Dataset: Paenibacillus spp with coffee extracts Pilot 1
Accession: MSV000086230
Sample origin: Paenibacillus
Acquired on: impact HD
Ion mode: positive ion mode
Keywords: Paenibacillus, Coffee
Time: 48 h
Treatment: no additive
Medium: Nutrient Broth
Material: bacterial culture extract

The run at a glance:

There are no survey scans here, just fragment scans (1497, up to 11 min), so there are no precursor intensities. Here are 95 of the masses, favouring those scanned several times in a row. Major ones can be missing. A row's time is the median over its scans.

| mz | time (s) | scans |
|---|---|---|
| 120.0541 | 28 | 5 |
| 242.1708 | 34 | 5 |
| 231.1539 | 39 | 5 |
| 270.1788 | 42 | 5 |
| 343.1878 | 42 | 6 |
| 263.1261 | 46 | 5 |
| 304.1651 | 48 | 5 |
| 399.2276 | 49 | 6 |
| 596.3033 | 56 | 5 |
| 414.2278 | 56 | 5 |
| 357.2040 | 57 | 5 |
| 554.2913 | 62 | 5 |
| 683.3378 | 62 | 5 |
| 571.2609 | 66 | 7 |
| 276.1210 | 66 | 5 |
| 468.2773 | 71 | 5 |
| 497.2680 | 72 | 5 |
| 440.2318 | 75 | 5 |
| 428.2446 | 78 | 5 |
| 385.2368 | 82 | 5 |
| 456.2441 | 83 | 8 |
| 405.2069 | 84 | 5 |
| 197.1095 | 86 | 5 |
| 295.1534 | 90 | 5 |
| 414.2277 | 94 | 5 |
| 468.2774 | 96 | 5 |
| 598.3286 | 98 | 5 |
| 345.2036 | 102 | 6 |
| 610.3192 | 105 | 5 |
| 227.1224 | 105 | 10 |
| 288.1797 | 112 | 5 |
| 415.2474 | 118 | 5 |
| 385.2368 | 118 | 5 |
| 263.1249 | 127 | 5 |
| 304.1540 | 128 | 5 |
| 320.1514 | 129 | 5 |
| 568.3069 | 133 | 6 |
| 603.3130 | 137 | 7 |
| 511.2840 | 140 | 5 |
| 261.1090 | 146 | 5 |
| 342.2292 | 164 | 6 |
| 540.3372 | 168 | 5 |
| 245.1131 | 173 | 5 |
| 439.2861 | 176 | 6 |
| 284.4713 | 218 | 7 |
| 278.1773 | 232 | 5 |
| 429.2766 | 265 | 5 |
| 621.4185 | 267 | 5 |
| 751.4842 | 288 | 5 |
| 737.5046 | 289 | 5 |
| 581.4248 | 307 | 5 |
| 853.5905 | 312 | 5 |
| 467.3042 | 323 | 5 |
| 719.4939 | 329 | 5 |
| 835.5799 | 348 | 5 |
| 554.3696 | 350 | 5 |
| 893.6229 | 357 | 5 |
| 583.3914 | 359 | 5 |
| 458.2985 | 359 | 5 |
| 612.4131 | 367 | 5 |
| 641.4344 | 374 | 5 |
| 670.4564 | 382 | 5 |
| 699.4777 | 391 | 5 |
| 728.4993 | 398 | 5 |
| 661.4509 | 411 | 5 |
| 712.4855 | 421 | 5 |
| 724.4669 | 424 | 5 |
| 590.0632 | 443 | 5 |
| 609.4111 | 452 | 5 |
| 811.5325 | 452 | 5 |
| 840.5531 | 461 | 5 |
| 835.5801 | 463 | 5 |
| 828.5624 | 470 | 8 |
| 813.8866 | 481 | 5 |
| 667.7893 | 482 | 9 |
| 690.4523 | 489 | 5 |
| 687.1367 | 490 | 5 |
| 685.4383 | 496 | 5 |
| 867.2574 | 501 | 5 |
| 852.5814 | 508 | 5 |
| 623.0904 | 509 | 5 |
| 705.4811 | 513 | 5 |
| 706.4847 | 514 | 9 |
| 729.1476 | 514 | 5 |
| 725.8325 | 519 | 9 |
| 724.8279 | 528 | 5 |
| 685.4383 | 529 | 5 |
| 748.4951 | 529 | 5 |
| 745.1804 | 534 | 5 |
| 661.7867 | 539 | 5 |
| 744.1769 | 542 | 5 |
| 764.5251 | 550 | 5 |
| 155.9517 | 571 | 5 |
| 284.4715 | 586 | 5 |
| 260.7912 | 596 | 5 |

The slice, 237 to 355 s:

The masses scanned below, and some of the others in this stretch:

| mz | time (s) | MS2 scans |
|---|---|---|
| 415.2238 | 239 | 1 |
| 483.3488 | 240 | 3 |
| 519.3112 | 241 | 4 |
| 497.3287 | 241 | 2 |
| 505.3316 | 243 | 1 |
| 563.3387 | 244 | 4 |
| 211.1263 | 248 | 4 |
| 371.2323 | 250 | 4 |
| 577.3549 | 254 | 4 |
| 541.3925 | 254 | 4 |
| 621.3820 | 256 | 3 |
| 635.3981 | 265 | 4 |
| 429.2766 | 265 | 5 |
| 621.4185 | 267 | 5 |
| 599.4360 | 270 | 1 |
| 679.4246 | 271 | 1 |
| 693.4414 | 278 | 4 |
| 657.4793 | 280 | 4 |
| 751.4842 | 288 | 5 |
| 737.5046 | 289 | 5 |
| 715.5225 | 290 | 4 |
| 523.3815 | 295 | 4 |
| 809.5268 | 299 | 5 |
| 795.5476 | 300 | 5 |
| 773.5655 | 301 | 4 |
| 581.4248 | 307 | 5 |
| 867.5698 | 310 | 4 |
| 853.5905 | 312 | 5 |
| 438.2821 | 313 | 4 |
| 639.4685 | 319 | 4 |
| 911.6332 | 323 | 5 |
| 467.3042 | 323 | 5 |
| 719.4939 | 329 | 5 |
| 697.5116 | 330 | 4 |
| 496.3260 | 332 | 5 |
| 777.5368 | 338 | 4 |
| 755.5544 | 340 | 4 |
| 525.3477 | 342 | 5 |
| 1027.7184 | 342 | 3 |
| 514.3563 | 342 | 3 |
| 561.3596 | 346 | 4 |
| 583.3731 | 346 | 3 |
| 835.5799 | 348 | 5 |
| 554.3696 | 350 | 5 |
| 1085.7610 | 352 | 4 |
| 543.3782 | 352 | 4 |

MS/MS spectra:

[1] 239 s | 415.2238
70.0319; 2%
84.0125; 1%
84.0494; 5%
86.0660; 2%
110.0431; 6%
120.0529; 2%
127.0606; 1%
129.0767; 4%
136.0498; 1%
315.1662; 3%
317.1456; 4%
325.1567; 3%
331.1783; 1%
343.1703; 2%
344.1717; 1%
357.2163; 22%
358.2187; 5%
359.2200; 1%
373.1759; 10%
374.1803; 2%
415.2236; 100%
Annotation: Losses from the precursor: C3H6 to 373.1759. Fragments: 373.1759 C20H25N2O5+, 357.2163 C21H29N2O3+. Best ion formula, uncertain: C23H31N2O5+.

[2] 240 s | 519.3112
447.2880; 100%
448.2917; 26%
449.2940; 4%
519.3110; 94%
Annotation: Best ion formula, uncertain: C31H44NaO5+. This scan alone may not settle the call. (p = 0.61)

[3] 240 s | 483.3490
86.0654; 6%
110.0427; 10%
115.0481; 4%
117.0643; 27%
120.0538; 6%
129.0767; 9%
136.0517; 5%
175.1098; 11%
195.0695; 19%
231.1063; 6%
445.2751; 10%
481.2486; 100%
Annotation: Best ion formula, uncertain: C31H47O4+. This scan alone may not settle the call. Some main peaks are unassigned, so the spectrum may be mixed.

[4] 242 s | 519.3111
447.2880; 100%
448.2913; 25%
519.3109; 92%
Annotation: Likely formula C31H44O5 ([M+Na]+, ion C31H44NaO5+). This scan alone may not settle the call. (p = 0.70)

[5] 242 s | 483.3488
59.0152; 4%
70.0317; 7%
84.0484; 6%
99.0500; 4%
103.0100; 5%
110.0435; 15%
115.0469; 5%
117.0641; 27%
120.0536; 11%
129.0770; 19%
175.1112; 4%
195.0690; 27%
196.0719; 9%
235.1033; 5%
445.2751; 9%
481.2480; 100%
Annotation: Best ion formula, uncertain: C31H47O4+. This scan alone may not settle the call. Some main peaks are unassigned, so the spectrum may be mixed.

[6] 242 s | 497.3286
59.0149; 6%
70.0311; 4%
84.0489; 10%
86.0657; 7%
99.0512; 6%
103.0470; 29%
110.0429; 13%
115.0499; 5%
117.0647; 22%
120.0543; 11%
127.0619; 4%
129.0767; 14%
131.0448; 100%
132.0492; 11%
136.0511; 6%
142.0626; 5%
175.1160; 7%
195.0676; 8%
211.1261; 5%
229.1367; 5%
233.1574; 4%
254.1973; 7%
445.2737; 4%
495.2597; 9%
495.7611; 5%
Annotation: Elutes with scan 4, and together they fit one molecule, C31H44O5, as [M+Na]+ there and [M+H]+ here. That would make the ion C31H45O5+.

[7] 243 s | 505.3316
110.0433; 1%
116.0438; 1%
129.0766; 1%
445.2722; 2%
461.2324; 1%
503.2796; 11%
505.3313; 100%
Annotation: Best ion formula, uncertain: C31H46NaO4+. Another ion of the same compound would help confirm this.

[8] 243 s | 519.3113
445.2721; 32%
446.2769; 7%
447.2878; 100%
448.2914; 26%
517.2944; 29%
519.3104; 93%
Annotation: Best ion formula, uncertain: C31H44NaO5+. This scan alone may not settle the call. (p = 0.71)

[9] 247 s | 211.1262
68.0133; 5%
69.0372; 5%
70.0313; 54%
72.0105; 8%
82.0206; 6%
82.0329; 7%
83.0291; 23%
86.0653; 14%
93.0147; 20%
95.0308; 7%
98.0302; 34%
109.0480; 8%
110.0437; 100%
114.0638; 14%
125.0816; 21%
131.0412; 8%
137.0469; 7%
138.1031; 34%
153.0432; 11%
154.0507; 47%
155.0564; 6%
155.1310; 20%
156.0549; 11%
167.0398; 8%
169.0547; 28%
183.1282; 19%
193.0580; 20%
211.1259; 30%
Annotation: Unassigned.

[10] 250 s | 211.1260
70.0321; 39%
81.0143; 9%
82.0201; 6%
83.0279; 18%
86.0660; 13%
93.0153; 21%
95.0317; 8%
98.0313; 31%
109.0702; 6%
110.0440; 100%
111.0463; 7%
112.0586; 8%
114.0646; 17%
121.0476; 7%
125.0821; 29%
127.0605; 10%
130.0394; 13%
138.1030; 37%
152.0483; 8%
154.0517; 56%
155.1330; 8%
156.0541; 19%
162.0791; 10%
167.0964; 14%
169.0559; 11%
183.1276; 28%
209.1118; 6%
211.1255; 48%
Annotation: No confident match or formula.

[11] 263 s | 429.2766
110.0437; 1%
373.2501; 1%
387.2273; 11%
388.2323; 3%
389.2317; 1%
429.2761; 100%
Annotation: Losses from the precursor: C3H6 to 387.2273. Best ion formula, uncertain: C25H37N2O4+. (p = 0.60)

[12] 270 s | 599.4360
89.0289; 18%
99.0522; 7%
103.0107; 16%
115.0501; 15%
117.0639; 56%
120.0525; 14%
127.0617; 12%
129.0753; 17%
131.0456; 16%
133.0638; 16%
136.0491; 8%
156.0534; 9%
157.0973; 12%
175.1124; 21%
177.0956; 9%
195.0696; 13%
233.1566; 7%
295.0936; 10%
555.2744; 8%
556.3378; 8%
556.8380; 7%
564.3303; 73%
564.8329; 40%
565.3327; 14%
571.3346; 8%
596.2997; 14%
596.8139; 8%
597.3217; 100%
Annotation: Small ions: 157.0973 C7H13N2O2+, 115.0501 C4H7N2O2+.

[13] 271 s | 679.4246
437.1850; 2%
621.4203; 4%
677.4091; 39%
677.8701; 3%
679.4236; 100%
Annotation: Best ion formula, uncertain: C32H64NaO13+.

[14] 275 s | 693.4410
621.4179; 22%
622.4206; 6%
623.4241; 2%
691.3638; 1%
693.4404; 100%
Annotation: Likely CCCCCCCCCCOCCOCCOCCOCCOCCOCCOCCOCCOCCOCCOCCC(=O)O or a close isomer (C33H66O13, [M+Na]+). (p = 0.71)

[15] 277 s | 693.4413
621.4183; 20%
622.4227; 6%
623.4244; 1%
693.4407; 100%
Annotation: Likely CCCCCCCCCCOCCOCCOCCOCCOCCOCCOCCOCCOCCOCCOCCC(=O)O or a close isomer (C33H66O13, [M+Na]+). (p = 0.71)

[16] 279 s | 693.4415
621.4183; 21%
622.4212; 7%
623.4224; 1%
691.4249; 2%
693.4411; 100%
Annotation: Likely CCCCCCCCCCOCCOCCOCCOCCOCCOCCOCCOCCOCCOCCOCCC(=O)O or a close isomer (C33H66O13, [M+Na]+). (p = 0.71)

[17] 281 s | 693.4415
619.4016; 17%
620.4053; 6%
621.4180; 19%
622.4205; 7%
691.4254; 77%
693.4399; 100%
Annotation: Best ion formula, uncertain: C33H66NaO13+.

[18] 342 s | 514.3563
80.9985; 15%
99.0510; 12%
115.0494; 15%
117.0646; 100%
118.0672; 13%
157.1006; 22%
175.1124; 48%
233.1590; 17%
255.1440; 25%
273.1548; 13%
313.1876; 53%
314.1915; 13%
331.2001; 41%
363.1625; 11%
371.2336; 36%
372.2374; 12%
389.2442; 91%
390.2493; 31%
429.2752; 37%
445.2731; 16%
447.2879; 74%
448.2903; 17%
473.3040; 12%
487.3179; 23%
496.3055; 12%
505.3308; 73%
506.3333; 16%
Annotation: Small ions: 157.1006 C12H13+, 115.0494 C4H7N2O2+.

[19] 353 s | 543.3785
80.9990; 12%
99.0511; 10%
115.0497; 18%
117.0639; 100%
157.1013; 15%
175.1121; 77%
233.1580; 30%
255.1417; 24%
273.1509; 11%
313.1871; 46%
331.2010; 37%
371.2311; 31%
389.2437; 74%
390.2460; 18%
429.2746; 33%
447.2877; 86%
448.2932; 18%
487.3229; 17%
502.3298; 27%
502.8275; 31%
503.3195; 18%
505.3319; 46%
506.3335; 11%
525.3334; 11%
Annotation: Small ions: 157.1013 C12H13+, 115.0497 C4H7N2O2+.

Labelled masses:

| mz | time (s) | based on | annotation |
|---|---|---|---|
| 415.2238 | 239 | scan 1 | tentatively C23H31N2O5+ |
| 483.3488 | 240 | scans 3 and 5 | tentatively C31H47O4+ (the spectrum may be mixed) |
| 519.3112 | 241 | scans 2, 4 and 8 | probably C31H44O5 [M+Na]+ |
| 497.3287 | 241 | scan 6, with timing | probably [M+H]+ of the molecule that gives 519.3112 (C31H44O5) |
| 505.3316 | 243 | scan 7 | tentatively C31H46NaO4+ |
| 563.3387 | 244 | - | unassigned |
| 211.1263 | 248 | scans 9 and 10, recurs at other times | unassigned (perhaps background, or a peak's tail) |
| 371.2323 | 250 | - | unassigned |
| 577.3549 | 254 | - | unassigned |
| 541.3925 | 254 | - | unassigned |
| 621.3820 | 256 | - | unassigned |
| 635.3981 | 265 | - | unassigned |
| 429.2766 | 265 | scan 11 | tentatively C25H37N2O4+ |
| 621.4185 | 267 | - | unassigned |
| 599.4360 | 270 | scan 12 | unassigned |
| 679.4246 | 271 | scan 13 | tentatively C32H64NaO13+ |
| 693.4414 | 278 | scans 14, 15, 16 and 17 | likely CCCCCCCCCCOCCOCCOCCOCCOCCOCCOCCOCCOCCOCCOCCC(=O)O or an isomer, C33H66O13 [M+Na]+, usually a lab contaminant |
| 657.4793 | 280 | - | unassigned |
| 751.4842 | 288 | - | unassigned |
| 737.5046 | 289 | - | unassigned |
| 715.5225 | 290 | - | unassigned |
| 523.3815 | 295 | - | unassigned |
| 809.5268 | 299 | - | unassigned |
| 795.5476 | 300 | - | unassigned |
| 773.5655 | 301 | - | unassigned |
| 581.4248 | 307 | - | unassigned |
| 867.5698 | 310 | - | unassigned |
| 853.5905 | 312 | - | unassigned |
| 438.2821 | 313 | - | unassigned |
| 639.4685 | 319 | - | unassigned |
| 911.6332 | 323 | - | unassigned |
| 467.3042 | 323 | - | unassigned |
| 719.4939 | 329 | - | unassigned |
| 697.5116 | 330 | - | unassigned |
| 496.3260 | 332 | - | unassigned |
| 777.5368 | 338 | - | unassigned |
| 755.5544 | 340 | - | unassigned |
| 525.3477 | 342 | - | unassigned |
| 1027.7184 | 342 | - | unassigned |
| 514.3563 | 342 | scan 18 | unassigned |
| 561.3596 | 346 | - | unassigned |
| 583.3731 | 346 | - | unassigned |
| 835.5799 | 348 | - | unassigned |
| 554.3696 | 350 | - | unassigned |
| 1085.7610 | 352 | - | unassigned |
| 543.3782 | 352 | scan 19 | unassigned |

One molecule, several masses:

- At 241 s, 2 masses probably come from one molecule, C31H44O5: 519.3112 [M+Na]+ and 497.3287 [M+H]+.